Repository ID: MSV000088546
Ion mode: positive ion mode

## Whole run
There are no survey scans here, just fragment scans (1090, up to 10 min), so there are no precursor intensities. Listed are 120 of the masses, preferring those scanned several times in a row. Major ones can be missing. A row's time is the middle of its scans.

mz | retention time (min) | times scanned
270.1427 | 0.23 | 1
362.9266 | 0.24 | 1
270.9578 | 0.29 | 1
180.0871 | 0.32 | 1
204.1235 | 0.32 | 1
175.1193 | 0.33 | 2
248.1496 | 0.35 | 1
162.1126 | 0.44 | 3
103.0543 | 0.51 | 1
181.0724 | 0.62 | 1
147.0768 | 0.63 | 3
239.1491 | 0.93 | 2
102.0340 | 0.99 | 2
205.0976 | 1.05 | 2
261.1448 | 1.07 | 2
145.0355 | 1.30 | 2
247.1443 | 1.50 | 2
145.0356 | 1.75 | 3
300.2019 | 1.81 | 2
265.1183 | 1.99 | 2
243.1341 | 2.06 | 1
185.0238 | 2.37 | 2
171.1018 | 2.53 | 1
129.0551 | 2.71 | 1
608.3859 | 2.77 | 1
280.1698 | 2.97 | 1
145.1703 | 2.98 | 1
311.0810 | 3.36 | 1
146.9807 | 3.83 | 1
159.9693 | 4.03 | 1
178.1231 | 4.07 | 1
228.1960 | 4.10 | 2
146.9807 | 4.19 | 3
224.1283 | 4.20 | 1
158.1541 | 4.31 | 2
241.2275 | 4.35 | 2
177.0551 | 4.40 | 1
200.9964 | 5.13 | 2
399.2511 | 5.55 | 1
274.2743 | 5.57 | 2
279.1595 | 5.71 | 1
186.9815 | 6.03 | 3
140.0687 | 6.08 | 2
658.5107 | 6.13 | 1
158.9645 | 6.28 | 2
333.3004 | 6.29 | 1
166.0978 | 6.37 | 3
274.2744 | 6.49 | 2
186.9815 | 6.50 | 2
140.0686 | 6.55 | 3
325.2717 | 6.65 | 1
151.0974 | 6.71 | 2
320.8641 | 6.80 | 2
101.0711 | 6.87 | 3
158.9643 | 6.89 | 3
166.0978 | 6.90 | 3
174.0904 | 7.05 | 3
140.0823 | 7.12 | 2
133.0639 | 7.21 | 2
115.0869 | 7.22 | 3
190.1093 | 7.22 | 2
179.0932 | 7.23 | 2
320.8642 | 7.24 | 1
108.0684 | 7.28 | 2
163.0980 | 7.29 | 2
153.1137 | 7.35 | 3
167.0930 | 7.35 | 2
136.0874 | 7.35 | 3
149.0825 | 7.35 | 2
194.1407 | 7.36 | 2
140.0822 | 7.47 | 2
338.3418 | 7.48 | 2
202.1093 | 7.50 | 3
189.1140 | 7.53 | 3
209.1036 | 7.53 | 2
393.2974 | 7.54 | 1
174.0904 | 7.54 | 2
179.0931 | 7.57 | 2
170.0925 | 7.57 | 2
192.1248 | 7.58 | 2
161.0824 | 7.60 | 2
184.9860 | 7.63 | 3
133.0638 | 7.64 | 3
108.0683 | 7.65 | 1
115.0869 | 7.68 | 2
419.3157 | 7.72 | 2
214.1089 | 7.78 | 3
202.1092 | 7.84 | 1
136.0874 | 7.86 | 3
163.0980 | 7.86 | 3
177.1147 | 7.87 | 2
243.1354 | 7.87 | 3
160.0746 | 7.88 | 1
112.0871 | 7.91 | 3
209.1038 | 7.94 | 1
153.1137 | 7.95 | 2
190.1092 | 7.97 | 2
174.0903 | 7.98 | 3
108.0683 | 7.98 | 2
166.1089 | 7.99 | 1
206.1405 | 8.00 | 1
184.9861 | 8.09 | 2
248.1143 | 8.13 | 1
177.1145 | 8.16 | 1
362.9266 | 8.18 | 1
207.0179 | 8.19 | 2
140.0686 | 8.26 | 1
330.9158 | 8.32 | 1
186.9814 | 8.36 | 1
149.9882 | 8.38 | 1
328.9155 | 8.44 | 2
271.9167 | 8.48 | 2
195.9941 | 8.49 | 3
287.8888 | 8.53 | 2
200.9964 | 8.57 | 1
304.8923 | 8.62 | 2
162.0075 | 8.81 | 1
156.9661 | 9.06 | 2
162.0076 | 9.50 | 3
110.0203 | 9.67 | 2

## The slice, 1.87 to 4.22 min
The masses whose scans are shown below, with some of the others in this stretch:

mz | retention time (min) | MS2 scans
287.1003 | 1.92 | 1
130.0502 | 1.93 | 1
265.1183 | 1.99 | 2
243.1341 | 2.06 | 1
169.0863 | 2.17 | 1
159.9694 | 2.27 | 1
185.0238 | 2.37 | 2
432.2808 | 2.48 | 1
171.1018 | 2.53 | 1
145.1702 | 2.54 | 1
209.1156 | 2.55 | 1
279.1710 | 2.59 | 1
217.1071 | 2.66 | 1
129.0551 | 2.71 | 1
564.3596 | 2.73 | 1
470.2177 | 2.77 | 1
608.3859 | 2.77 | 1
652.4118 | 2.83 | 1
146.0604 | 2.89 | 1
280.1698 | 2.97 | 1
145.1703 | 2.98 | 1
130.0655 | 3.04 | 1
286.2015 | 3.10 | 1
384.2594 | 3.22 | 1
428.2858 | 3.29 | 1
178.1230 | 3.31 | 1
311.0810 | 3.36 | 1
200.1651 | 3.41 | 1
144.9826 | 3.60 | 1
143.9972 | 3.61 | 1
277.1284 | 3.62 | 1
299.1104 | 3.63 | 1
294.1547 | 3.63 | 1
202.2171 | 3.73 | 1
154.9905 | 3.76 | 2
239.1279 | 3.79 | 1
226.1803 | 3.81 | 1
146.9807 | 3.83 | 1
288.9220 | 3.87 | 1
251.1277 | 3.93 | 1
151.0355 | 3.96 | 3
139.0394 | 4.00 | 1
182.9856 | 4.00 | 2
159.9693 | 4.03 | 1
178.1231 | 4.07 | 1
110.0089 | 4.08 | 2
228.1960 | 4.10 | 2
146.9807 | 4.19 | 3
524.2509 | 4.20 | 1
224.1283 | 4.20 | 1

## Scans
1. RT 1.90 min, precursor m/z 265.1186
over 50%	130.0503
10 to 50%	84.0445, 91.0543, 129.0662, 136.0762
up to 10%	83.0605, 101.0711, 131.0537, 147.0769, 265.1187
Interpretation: Putatively Phenylacetylglutamine (C13H16N2O4, [M+H]+): NC(=O)CCC(NC(=O)Cc1ccccc1)C(=O)O.
Annotated peaks:
265.1187: C13H17N2O4+ precursor
147.0769: C5H11N2O3+ (*NC(CCC(N)=O)C(=O)O)
136.0762: C8H10NO+ (*NC(=O)Cc1ccccc1)
130.0503: C5H8NO3+ (*C(CCC(N)=O)C(=O)O)
129.0662: C5H9N2O2+
101.0711: C4H9N2O+
91.0543: C7H7+ benzyl/tropylium
84.0445: C4H6NO+
83.0605: C4H7N2+

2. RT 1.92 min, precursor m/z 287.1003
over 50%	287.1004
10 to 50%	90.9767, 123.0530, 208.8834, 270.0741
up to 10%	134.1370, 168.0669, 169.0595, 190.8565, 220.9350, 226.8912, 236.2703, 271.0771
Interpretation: Elutes with scan 1, and the two masses fit one molecule, C13H16N2O4, as [M+H]+ there and [M+Na]+ here. [M+Na]+ of C13H16N2O4, probably Phenylacetylglutamine, NC(=O)CCC(NC(=O)Cc1ccccc1)C(=O)O.

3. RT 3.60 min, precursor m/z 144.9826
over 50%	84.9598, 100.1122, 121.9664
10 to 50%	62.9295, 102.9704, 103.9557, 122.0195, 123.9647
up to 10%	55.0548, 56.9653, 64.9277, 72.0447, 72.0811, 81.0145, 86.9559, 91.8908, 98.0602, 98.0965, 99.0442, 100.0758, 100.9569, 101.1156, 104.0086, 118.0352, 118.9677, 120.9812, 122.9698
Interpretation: Likely inorganic or metal-containing ion. (p = 0.80)

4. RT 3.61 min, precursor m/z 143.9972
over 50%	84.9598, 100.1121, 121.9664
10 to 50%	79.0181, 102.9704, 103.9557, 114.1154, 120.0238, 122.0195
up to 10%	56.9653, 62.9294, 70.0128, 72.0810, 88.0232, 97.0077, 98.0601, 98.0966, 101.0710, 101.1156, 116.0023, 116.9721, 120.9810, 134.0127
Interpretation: Small ions: 79.0181 C5H3O+.

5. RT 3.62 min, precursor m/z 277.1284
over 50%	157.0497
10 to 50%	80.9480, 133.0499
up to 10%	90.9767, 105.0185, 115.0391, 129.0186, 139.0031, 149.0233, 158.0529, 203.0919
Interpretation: Putatively Triethyl citrate (C12H20O7, [M+H]+): C(C)OC(=O)CC(O)(CC(=O)OCC)C(=O)OCC.
Annotated peaks:
203.0919: C9H15O5+
157.0497: C7H9O4+
133.0499: C5H9O4+
129.0186: C5H5O4+
115.0391: C5H7O3+
105.0185: C3H5O4+

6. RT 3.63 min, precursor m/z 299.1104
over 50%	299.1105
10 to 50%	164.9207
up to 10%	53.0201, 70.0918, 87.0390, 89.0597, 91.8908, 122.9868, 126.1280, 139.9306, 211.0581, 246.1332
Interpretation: Elutes with scan 5, and together they fit one molecule, C12H20O7, as [M+H]+ there and [M+Na]+ here. That would make the ion C12H20NaO7+.

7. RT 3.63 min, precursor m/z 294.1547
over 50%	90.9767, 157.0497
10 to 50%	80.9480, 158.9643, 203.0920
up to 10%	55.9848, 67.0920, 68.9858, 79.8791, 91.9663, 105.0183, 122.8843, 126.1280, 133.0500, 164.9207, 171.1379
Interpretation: Appears at about the same time as scan 5, and together they fit one molecule, C12H20O7, as [M+H]+ there and [M+NH4]+ here. [M+NH4]+ of C12H20O7, probably Triethyl citrate, CCOC(=O)CC(O)(CC(=O)OCC)C(=O)OCC. (p = 0.87). Likely class: Carboxylic acids and derivatives.
Ranked candidates for C12H20O7 [M+NH4]+:
0.87 Triethyl citrate, CCOC(=O)CC(O)(CC(=O)OCC)C(=O)OCC
0.13 something else
Annotated peaks:
203.0920: C9H15O5+
171.1379: C10H19O2+
157.0497: C7H9O4+
133.0500: C5H9O4+
105.0183: C3H5O4+

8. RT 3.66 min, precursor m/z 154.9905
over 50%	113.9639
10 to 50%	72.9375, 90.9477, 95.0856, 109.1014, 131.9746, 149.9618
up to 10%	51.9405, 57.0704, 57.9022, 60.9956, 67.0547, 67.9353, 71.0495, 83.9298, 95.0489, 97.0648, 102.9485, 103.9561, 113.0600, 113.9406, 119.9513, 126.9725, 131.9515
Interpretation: Likely inorganic or metal-containing ion. (p = 0.80)

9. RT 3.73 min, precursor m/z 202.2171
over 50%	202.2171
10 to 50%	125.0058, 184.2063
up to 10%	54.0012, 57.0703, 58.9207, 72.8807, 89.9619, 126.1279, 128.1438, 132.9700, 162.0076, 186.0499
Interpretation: Ion formula C12H28NO+; adduct and structure open. A better scan would help confirm this.

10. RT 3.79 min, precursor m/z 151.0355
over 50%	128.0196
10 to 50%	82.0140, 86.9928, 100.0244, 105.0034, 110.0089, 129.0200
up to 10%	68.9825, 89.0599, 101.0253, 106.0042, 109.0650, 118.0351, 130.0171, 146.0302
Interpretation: Probably not a sample metabolite as such: magnesium adduct ion, MgC5H7N2O2+. (p = 0.79)

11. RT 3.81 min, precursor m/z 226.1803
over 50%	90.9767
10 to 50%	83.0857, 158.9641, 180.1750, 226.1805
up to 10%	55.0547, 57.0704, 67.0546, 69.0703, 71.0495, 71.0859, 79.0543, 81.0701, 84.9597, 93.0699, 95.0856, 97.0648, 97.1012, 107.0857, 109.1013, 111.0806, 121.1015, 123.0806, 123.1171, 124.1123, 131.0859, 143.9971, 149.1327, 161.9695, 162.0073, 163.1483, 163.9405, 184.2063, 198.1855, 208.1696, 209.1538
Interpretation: Best ion formula, uncertain: C13H24NO2+. Much of the strong signal is not assigned to this ion.

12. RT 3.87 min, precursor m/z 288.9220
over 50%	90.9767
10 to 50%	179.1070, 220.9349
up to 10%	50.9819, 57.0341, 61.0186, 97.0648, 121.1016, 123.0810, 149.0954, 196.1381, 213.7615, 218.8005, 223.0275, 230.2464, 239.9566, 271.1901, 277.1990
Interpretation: Likely inorganic or metal-containing ion. A better scan would help confirm this. (p = 0.78)

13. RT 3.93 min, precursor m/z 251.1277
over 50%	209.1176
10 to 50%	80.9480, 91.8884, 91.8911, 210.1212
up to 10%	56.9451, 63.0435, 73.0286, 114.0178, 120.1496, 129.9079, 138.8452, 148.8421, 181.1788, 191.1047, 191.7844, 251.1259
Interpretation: Best ion formula, uncertain: C14H19O4+. (p = 0.75).
Ranked candidates:
0.17 CCCCCc1oc(CCC(=O)O)c(C(=O)O)c1C as [M+H-H2O]+
0.11 methyl 4-acetyloxy-2,3,5,6-tetramethylbenzoate, COC(=O)c1c(C)c(C)c(OC(C)=O)c(C)c1C as [M+H]+
0.04 (2-butyl-2-methyl-1,3-benzodioxol-5-yl) acetate, CCCCC1(C)Oc2ccc(OC(C)=O)cc2O1 as [M+H]+
0.68 something else
Annotated peaks:
251.1259: C14H19O4+ precursor
209.1176: C12H17O3+
73.0286: C3H5O2+
63.0435: C2H7O2+

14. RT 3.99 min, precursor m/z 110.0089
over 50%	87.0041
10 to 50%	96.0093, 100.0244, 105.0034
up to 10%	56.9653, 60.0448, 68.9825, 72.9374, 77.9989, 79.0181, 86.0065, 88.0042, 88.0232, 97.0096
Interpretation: Probably not a sample metabolite as such: magnesium adduct ion, MgC3H4NO2+. (p = 0.94)

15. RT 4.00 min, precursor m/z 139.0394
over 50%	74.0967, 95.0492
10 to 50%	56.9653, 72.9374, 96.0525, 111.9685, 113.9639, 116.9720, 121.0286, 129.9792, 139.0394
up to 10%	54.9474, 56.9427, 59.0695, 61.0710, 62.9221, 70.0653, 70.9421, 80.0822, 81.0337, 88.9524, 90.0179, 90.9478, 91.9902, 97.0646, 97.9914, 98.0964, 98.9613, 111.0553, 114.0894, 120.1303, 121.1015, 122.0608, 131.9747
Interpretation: Likely formula C7H6O3 ([M+H]+, ion C7H7O3+).

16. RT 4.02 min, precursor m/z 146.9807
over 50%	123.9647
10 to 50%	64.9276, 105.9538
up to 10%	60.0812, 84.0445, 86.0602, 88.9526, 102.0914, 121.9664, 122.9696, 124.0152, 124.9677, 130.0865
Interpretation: Likely inorganic or metal-containing ion. (p = 0.80)

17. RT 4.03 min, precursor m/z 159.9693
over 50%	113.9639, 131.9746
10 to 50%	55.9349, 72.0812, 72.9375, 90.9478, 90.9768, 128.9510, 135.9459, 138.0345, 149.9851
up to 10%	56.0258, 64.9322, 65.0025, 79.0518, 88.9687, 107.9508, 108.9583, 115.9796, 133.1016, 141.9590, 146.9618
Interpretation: Likely inorganic or metal-containing ion. (p = 0.80)

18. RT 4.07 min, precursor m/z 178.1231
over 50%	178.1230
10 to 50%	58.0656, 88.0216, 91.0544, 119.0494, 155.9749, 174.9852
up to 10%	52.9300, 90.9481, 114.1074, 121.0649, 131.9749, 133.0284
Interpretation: Ion formula C11H16NO+; adduct and structure open. A better scan would help confirm this. (p = 0.98).
Ranked candidates for C11H16NO [M]+:
0.26 (2-formylphenyl)methyl-trimethylazanium, C[N+](C)(C)Cc1ccccc1C=O
0.16 trimethyl(phenacyl)azanium, C[N+](C)(C)CC(=O)c1ccccc1
0.08 (3-formylphenyl)methyl-trimethylazanium, C[N+](C)(C)Cc1cccc(C=O)c1
0.05 (4-formylphenyl)methyl-trimethylazanium, C[N+](C)(C)Cc1ccc(C=O)cc1
0.45 something else
Annotated peaks:
178.1230: C11H16NO+ precursor
121.0649: C8H9O+
119.0494: C8H7O+
91.0544: C7H7+
58.0656: C3H8N+

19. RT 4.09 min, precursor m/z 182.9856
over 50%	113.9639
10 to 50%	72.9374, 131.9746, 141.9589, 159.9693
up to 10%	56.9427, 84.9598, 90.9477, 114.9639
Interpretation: Likely inorganic or metal-containing ion. (p = 0.80)

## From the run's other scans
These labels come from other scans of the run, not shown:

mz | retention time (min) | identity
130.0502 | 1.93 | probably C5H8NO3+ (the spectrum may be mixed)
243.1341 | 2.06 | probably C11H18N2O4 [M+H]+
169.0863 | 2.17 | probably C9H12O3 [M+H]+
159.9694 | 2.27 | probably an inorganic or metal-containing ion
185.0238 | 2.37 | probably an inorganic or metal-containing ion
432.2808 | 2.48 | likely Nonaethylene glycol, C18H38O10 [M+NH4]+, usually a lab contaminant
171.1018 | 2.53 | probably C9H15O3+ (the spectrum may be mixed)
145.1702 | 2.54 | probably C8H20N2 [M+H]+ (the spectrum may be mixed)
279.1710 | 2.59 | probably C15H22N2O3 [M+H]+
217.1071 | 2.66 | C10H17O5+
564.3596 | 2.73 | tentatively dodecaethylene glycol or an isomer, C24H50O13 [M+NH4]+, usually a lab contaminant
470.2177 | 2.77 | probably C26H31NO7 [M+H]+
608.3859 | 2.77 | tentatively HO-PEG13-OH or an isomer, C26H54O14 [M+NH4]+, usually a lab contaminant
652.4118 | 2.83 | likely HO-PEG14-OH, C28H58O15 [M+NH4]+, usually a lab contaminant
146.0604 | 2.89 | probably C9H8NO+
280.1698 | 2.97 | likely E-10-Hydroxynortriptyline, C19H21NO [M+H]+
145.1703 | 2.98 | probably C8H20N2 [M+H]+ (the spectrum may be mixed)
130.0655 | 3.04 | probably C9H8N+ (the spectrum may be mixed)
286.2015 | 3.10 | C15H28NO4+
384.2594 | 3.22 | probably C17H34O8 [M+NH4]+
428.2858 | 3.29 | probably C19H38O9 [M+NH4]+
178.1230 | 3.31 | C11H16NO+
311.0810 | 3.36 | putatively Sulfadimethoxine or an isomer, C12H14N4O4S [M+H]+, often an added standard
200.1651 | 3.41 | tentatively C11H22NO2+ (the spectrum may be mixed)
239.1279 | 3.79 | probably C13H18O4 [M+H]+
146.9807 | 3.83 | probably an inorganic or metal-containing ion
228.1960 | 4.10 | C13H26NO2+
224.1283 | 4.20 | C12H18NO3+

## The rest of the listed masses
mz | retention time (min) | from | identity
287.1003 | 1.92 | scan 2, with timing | probably [M+Na]+ of the molecule that gives 265.1183 (putatively Phenylacetylglutamine)
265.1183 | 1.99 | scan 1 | putatively Phenylacetylglutamine, C13H16N2O4 [M+H]+
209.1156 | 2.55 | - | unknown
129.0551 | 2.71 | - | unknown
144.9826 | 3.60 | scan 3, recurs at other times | probably an inorganic or metal-containing ion (perhaps background, or a peak's tail)
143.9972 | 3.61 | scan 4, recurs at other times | unknown (perhaps background, or a peak's tail)
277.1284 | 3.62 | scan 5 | putatively Triethyl citrate, C12H20O7 [M+H]+, usually a lab contaminant
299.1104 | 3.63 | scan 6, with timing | probably [M+Na]+ of the molecule that gives 277.1284 (putatively Triethyl citrate), usually a lab contaminant
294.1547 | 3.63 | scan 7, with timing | probably [M+NH4]+ of the molecule that gives 277.1284 (putatively Triethyl citrate), usually a lab contaminant
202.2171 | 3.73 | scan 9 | probably C12H28NO+
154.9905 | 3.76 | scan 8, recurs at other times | probably an inorganic or metal-containing ion (perhaps background, or a peak's tail)
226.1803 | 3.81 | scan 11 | tentatively C13H24NO2+ (the spectrum may be mixed)
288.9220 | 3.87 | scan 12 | probably an inorganic or metal-containing ion
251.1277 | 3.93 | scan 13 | tentatively C14H19O4+
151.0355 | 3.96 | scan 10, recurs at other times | probably a magnesium adduct ion (perhaps background, or a peak's tail)
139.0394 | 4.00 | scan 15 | probably C7H6O3 [M+H]+
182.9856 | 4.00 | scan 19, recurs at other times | probably an inorganic or metal-containing ion (perhaps background, or a peak's tail)
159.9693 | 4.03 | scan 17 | probably an inorganic or metal-containing ion
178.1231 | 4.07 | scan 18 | probably C11H16NO+
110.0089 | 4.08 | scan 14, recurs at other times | probably a magnesium adduct ion (perhaps background, or a peak's tail)
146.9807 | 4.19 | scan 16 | probably an inorganic or metal-containing ion
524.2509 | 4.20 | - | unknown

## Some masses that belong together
- At 1.99 min, 2 masses probably come from one molecule, putatively Phenylacetylglutamine (C13H16N2O4): 265.1183 [M+H]+ and 287.1003 [M+Na]+.
- At 3.62 min, 3 masses probably come from one molecule, putatively Triethyl citrate (C12H20O7), usually a lab contaminant: 277.1284 [M+H]+, 299.1104 [M+Na]+ and 294.1547 [M+NH4]+.